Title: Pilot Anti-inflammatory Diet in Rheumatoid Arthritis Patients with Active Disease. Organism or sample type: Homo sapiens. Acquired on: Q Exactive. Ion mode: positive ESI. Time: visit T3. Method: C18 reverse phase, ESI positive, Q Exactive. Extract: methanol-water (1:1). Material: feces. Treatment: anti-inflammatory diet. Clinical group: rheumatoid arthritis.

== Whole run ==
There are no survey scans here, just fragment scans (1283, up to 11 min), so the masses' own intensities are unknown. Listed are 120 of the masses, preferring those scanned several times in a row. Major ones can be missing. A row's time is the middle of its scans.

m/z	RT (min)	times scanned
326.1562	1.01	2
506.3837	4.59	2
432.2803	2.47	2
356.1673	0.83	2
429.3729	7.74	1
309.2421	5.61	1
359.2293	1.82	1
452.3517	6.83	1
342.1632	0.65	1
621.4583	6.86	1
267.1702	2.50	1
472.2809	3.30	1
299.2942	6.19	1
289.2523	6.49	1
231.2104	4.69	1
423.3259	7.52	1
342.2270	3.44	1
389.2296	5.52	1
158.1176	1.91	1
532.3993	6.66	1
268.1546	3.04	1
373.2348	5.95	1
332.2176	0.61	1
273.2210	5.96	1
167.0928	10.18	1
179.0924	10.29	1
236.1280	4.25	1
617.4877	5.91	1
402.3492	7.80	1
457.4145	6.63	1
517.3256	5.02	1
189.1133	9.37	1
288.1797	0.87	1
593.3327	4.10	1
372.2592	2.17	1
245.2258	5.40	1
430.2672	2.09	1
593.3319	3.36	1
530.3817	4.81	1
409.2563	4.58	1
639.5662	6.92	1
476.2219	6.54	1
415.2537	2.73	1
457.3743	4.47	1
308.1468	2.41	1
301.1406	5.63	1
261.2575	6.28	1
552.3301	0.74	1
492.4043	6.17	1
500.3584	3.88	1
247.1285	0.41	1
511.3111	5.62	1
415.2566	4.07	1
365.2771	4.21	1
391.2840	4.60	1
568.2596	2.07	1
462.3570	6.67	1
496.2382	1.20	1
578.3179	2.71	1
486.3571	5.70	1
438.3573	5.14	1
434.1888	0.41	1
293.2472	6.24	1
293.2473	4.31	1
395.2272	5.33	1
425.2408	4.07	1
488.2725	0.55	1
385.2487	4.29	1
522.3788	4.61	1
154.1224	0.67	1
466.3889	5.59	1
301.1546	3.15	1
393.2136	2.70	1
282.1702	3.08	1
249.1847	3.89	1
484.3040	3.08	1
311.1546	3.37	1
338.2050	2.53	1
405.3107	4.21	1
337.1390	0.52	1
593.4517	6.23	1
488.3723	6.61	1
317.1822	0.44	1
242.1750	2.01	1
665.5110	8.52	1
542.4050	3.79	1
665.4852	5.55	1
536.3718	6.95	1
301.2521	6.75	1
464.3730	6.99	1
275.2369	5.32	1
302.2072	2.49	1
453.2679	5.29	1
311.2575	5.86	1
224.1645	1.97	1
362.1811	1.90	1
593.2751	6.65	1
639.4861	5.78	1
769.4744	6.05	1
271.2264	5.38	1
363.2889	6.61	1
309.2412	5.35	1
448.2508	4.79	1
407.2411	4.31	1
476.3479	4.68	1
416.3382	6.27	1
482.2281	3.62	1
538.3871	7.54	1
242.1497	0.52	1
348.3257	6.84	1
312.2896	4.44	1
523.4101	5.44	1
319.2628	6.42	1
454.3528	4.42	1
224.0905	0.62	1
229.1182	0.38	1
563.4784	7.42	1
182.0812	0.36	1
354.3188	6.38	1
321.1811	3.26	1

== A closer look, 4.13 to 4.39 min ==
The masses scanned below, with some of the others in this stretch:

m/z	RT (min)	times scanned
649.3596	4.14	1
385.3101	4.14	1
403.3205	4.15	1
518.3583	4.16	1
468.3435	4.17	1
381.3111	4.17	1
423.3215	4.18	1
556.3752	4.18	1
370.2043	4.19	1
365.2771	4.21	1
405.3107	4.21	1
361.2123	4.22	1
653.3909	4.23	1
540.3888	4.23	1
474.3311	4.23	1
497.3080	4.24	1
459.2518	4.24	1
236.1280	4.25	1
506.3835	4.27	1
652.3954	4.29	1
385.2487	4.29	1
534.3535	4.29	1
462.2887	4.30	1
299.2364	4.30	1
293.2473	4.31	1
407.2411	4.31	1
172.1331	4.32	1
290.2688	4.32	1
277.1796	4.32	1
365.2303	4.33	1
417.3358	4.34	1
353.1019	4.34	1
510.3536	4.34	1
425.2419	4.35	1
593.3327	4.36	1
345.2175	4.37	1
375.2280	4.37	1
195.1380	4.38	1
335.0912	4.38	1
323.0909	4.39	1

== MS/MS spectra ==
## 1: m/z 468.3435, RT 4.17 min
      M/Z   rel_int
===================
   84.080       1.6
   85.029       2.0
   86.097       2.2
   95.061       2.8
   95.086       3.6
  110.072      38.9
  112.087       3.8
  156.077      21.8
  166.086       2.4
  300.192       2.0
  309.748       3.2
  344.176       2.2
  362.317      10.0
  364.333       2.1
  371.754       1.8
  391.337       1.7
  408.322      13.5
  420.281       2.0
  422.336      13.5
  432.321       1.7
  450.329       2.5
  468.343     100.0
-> Tentative composition C25H46N3O5+.
Annotated peaks:
84.080 C5H10N+
85.029 C4H5O2+
86.097 C5H12N+
95.061 C5H7N2+
95.086 C7H11+
110.072 C5H8N3+
112.087 C5H10N3+
156.077 C6H10N3O2+
166.086 C9H12NO2+
300.192 C14H26N3O4+
362.317 C22H40N3O+
364.333 C22H42N3O+
408.322 C23H42N3O3+ (C2H4O2 lost)
432.321 C25H42N3O3+ (2 H2O lost)
468.343 C25H46N3O5+ precursor

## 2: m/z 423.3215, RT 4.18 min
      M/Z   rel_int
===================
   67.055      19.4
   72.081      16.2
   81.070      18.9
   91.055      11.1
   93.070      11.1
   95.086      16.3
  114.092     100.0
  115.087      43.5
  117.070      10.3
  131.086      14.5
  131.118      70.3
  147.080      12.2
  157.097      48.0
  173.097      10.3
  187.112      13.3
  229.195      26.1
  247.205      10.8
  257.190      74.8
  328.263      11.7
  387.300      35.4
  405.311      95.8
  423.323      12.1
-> Ion C24H43N2O4+, likely [M+H]+ of C24H42N2O4; structure open.
Annotated peaks:
67.055 C5H7+
72.081 C4H10N+
81.070 C6H9+
91.055 C7H7+
93.070 C7H9+
95.086 C7H11+
114.092 C6H12NO+
115.087 C5H11N2O+
117.070 C9H9+
131.086 C10H11+
131.118 C6H15N2O+
147.080 C10H11O+
157.097 C7H13N2O2+
173.097 C12H13O+
187.112 C13H15O+
229.195 C17H25+
247.205 C17H27O+
328.263 C22H34NO+
387.300 C24H39N2O2+ (2 H2O lost)
405.311 C24H41N2O3+ (H2O lost)
423.323 C24H43N2O4+ precursor

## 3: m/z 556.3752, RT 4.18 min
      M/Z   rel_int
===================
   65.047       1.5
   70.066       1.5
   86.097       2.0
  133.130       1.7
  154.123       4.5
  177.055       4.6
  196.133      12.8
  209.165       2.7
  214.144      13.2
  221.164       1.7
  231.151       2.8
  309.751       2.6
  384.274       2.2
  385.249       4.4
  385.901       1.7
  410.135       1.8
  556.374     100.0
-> Small ions: 154.123 C9H16NO+, 86.097 C5H12N+.

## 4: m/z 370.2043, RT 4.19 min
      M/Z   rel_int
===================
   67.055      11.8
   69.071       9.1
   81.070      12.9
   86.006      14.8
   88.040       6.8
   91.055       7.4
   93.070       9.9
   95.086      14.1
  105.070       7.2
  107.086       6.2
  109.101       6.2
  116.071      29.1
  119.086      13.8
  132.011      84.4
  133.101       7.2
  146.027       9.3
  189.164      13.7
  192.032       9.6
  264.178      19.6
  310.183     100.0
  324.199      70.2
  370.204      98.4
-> Ion C19H32NO4S+, likely [M+H]+ of C19H31NO4S; structure open. Class: Carboxylic acids and derivatives.
Annotated peaks:
67.055 C5H7+
69.071 C5H9+
81.070 C6H9+
86.006 C3H4NS+
88.040 C3H6NO2+
91.055 C7H7+
93.070 C7H9+
95.086 C7H11+
105.070 C8H9+
107.086 C8H11+
109.101 C8H13+
116.071 C5H10NO2+
119.086 C9H11+
132.011 C4H6NO2S+
133.101 C10H13+
146.027 C5H8NO2S+
189.164 C14H21+
192.032 C6H10NO4S+
264.178 C16H26NS+
310.183 C17H28NO2S+ (C2H4O2 lost)
324.199 C18H30NO2S+ (CH2O2 lost)
370.204 C19H32NO4S+ precursor

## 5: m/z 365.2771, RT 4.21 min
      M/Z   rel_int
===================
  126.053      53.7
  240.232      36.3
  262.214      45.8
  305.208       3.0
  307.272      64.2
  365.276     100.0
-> Lauramidopropyl betaine, CCCCCCCCCCCC(=O)NCCC[N+](C)(C)CC(=O)[O-] or a close isomer (C19H38N2O3, [M+Na]+).
Annotated peaks:
126.053 C4H9NNaO2+
240.232 C15H30NO+
262.214 C15H29NNaO+
305.208 C17H30NaO3+ (C2H8N2 lost)
307.272 C17H36N2NaO+ (C2H2O2 lost)
365.276 C19H38N2NaO3+ precursor

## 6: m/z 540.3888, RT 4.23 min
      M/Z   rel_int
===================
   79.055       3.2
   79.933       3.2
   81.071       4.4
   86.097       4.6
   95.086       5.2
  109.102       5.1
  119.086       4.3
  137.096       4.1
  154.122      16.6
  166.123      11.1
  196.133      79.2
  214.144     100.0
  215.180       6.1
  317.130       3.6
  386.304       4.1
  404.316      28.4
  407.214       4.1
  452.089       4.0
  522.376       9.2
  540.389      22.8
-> Formula only (level 4): C30H53NO7, [M+H]+.
Annotated peaks:
81.071 C6H9+
86.097 C5H12N+
95.086 C7H11+
109.102 C8H13+
119.086 C9H11+
137.096 C9H13O+
154.122 C9H16NO+
166.123 C10H16NO+
196.133 C11H18NO2+
214.144 C11H20NO3+
215.180 C16H23+
404.316 C25H42NO3+
540.389 C30H54NO7+ precursor

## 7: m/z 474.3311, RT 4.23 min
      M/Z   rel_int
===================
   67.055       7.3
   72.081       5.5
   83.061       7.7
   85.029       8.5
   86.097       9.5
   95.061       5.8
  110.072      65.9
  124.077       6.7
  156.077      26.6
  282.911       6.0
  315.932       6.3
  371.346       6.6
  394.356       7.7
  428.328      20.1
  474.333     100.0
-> Small ions: 156.077 C6H10N3O2+, 110.072 C5H8N3+, 85.029 C4H5O2+, 72.081 C4H10N+. Formula candidates: C27H44N3O4+ 0.21.

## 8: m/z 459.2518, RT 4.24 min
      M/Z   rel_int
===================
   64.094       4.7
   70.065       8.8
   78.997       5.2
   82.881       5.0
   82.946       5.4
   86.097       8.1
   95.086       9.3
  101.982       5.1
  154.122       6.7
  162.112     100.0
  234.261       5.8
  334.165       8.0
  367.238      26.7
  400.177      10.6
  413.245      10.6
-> Formula candidates: C22H39N2O6S+ 0.52. The first would be C22H38N2O6S as [M+H]+. If C22H39N2O6S+: assigned product ions: 162.112 C7H16NO3+, 154.122 C9H16NO+, 101.982 C2NO4+, 95.086 C7H11+, 86.097 C5H12N+, 70.065 C4H8N+.

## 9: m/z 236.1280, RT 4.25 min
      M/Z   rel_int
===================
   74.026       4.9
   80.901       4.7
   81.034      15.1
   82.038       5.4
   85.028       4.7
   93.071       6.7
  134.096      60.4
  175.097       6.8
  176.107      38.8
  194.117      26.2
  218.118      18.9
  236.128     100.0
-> Ion formula C13H18NO3+; adduct and structure open.
Annotated peaks:
81.034 C5H5O+
85.028 C4H5O2+
93.071 C7H9+
134.096 C9H12N+
176.107 C11H14NO+ (C2H4O2 lost)
194.117 C11H16NO2+ (C2H2O lost)
218.118 C13H16NO2+ (H2O lost)
236.128 C13H18NO3+ precursor

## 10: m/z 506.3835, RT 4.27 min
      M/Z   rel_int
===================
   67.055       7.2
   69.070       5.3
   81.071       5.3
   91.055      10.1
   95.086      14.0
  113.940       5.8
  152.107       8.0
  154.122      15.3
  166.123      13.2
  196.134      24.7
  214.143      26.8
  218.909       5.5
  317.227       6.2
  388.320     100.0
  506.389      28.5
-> Tentative composition C30H52NO5+.
Annotated peaks:
67.055 C5H7+
69.070 C5H9+
81.071 C6H9+
91.055 C7H7+
95.086 C7H11+
152.107 C9H14NO+
154.122 C9H16NO+
166.123 C10H16NO+
196.134 C11H18NO2+
214.143 C11H20NO3+
388.320 C25H42NO2+
506.389 C30H52NO5+ precursor

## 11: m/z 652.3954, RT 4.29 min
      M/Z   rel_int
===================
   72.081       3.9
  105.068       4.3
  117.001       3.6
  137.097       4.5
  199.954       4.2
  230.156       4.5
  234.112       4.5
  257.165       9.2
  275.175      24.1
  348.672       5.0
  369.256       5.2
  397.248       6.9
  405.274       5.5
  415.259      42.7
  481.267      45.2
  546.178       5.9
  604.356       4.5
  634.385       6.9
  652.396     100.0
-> Mass differences fit H2O to 634.385. Small ions: 137.097 C9H13O+, 72.081 C4H10N+.

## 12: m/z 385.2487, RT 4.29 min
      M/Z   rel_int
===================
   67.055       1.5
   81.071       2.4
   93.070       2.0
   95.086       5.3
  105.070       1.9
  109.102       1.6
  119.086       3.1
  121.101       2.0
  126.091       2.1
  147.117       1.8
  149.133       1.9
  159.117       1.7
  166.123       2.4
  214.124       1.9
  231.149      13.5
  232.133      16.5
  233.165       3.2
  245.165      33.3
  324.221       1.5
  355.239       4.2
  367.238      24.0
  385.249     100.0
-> Tentative composition C23H33N2O3+.
Annotated peaks:
67.055 C5H7+
81.071 C6H9+
93.070 C7H9+
95.086 C7H11+
105.070 C8H9+
109.102 C8H13+
119.086 C9H11+
121.101 C9H13+
126.091 C7H12NO+
147.117 C11H15+
149.133 C11H17+
159.117 C12H15+
166.123 C10H16NO+
214.124 C14H16NO+
231.149 C14H19N2O+
232.133 C14H18NO2+
233.165 C14H21N2O+
245.165 C15H21N2O+
355.239 C22H31N2O2+ (CH2O lost)
367.238 C23H31N2O2+ (H2O lost)
385.249 C23H33N2O3+ precursor

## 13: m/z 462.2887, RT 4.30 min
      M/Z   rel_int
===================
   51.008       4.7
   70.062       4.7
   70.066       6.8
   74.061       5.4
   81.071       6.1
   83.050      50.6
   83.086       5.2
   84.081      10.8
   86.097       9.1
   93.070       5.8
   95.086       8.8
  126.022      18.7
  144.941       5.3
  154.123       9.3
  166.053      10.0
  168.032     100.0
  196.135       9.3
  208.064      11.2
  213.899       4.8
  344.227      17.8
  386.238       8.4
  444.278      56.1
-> Tentative composition C23H44NO6S+.
Annotated peaks:
70.066 C4H8N+
74.061 C3H8NO+
81.071 C6H9+
83.050 C5H7O+
83.086 C6H11+
84.081 C5H10N+
86.097 C5H12N+
93.070 C7H9+
95.086 C7H11+
126.022 C2H8NO3S+
154.123 C9H16NO+
166.053 C5H12NO3S+
168.032 C4H10NO4S+
208.064 C7H14NO4S+
386.238 C20H36NO4S+ (C3H8O2 lost)
444.278 C23H42NO5S+ (H2O lost)

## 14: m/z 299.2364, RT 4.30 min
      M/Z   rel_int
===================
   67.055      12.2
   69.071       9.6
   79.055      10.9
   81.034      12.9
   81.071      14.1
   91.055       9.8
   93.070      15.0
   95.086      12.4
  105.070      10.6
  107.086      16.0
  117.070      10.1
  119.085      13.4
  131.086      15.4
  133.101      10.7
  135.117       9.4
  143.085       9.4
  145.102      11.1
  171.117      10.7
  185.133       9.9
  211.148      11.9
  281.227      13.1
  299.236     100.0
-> Ion formula C21H31O+; adduct and structure open.
Annotated peaks:
67.055 C5H7+
69.071 C5H9+
79.055 C6H7+
81.034 C5H5O+
81.071 C6H9+
91.055 C7H7+
93.070 C7H9+
95.086 C7H11+
105.070 C8H9+
107.086 C8H11+
117.070 C9H9+
119.085 C9H11+
131.086 C10H11+
133.101 C10H13+
135.117 C10H15+
143.085 C11H11+
145.102 C11H13+
171.117 C13H15+
185.133 C14H17+
211.148 C16H19+ (C5H12O lost)
281.227 C21H29+ (H2O lost)
299.236 C21H31O+ precursor

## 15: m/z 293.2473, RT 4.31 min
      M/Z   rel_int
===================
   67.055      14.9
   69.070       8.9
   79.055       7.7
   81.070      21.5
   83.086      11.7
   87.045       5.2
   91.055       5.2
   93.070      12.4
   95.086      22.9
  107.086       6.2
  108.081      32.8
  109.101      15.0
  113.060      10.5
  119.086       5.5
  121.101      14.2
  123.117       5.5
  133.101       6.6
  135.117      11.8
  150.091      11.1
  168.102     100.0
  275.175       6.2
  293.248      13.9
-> Ion formula C19H33O2+; adduct and structure open.

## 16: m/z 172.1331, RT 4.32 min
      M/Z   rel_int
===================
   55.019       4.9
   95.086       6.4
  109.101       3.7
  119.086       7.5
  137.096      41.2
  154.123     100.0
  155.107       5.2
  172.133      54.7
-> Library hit: gabapentin; C9H17NO2; [M+H]+; OC(=O)CC1(CN)CCCCC1. No standard was run, so an isomer is possible.
Annotated peaks:
55.019 C3H3O+
95.086 C7H11+ (C2H7NO2 lost)
109.101 C8H13+ (CH5NO2 lost)
119.086 C9H11+ (2 H2O + NH3 lost)
137.096 C9H13O+ (H2O + NH3 lost)
154.123 C9H16NO+ (H2O lost)
155.107 C9H15O2+ (NH3 lost)
172.133 C9H18NO2+ precursor

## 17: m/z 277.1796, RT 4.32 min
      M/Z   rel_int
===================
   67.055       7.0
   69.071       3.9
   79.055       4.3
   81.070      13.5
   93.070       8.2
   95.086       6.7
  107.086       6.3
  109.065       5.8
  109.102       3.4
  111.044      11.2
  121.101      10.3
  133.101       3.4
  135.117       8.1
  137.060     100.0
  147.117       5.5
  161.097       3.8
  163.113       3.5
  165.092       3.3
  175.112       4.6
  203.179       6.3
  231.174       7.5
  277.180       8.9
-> Ion formula C17H25O3+; adduct and structure open.
Annotated peaks:
67.055 C5H7+
79.055 C6H7+
81.070 C6H9+
93.070 C7H9+
95.086 C7H11+
107.086 C8H11+
109.065 C7H9O+
111.044 C6H7O2+
121.101 C9H13+
135.117 C10H15+
137.060 C8H9O2+
147.117 C11H15+
175.112 C12H15O+
203.179 C15H23+ (C2H2O3 lost)
277.180 C17H25O3+ precursor

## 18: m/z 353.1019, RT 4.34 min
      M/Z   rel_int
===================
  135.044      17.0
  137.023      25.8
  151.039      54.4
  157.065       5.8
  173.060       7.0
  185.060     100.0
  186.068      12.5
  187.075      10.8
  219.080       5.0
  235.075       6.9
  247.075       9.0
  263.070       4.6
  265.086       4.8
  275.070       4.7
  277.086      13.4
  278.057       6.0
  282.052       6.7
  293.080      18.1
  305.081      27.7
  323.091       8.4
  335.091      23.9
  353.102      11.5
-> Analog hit: Sesamin | c1cc2c(cc1C1OCC3C(c4ccc5c(c4)OCO5)OCC13)OCO2 | [M+H-H2O]+ | delta +15.9949 | +O. That gives C20H17O6+. The link is tentative.
Annotated peaks:
135.044 C8H7O2+
151.039 C8H7O3+
157.065 C11H9O+
173.060 C11H9O2+
185.060 C12H9O2+
187.075 C12H11O2+
235.075 C16H11O2+
247.075 C17H11O2+
263.070 C17H11O3+ (C3H6O3 lost)
265.086 C17H13O3+ (C3H4O3 lost)
275.070 C18H11O3+ (C2H6O3 lost)
277.086 C18H13O3+ (C2H4O3 lost)
293.080 C18H13O4+ (C2H4O2 lost)
305.081 C19H13O4+ (CH4O2 lost)
323.091 C19H15O5+ (CH2O lost)
335.091 C20H15O5+ (H2O lost)
353.102 C20H17O6+ precursor

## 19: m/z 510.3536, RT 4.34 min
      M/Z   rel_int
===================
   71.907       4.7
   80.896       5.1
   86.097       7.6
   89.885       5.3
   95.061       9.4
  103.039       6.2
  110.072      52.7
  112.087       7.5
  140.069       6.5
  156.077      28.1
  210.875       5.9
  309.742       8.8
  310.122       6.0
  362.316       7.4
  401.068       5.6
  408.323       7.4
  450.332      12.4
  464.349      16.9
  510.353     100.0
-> Tentative composition C27H48N3O6+.
Annotated peaks:
86.097 C5H12N+
95.061 C5H7N2+
103.039 C4H7O3+
110.072 C5H8N3+
112.087 C5H10N3+
156.077 C6H10N3O2+
362.316 C22H40N3O+
408.323 C23H42N3O3+
450.332 C25H44N3O4+ (C2H4O2 lost)
464.349 C26H46N3O4+ (CH2O2 lost)
510.353 C27H48N3O6+ precursor

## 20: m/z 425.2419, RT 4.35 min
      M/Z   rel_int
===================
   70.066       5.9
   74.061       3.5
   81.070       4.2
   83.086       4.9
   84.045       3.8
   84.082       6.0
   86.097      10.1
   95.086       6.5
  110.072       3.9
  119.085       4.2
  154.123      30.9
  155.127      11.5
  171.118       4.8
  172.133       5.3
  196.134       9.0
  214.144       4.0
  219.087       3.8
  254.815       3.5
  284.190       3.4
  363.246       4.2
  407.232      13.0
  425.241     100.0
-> Mass differences fit H2O to 407.232. Small ions: 154.123 C9H16NO+, 119.085 C9H11+, 110.072 C5H8N3+, 95.086 C7H11+, 86.097 C5H12N+, 84.045 C4H6NO+, 83.086 C6H11+, 81.070 C6H9+.

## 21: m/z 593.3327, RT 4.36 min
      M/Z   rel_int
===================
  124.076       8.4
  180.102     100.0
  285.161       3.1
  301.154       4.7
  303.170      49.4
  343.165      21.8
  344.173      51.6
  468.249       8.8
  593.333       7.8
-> [M+H]+ of C33H44N4O6; best candidate, uncertain: Urobilinogen, CCC1=C(C)C(Cc2[nH]c(Cc3[nH]c(CC4NC(=O)C(C)=C4CC)c(C)c3CCC(=O)O)c(CCC(=O)O)c2C)NC1=O.
Ranked candidates for C33H44N4O6 [M+H]+:
Urobilinogen, CCC1=C(C)C(Cc2[nH]c(Cc3[nH]c(CC4NC(=O)C(C)=C4CC)c(C)c3CCC(=O)O)c(CCC(=O)O)c2C)NC1=O (69%)
CCC1=C(C)C(Cc2[nH]c(Cc3[nH]c(CC4NC(=O)C(CC)=C4C)c(C)c3CCC(=O)O)c(CCC(=O)O)c2C)NC1=O (6%)
none of these (25%)
Annotated peaks:
124.076 C7H10NO+
180.102 C10H14NO2+
301.154 C17H21N2O3+
303.170 C17H23N2O3+
343.165 C19H23N2O4+
344.173 C19H24N2O4+•
468.249 C26H34N3O5+
593.333 C33H45N4O6+ precursor

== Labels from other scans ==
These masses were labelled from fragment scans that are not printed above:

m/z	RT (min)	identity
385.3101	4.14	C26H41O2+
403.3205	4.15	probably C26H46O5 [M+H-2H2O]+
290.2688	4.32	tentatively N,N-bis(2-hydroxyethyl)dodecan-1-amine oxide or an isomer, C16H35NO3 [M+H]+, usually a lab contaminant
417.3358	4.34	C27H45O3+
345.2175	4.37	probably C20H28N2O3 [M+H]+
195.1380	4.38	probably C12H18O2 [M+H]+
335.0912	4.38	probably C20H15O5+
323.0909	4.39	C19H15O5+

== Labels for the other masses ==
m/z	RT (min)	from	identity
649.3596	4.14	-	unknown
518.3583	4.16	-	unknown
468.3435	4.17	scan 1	tentatively C25H46N3O5+
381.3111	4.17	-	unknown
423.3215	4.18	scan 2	probably C24H42N2O4 [M+H]+
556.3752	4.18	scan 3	unknown
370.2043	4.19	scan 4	probably C19H31NO4S [M+H]+
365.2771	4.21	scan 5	Lauramidopropyl betaine or an isomer, C19H38N2O3 [M+Na]+, usually a lab contaminant
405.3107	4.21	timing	probably [M+H-H2O]+ of the molecule that gives 423.3215 (C24H42N2O4)
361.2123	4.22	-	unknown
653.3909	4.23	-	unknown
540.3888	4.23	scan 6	probably C30H53NO7 [M+H]+
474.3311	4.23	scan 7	unknown
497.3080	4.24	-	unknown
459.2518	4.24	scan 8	unknown
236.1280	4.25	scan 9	C13H18NO3+
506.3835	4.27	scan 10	tentatively C30H52NO5+
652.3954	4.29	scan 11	unknown
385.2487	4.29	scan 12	tentatively C23H33N2O3+
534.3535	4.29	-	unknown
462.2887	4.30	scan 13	tentatively C23H44NO6S+
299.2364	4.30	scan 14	C21H31O+
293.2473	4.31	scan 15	probably C19H33O2+
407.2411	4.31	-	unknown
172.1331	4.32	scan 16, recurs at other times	putatively gabapentin, C9H17NO2 [M+H]+ (perhaps background, or a peak's tail)
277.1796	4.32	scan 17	C17H25O3+
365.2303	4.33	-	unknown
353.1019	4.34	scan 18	C20H17O6+
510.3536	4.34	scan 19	tentatively C27H48N3O6+
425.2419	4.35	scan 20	unknown
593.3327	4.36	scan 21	tentatively Urobilinogen, C33H44N4O6 [M+H]+
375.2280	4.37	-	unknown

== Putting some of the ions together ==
- At 4.18 min, 2 masses probably come from one molecule, C24H42N2O4: 423.3215 [M+H]+ and 405.3107 [M+H-H2O]+.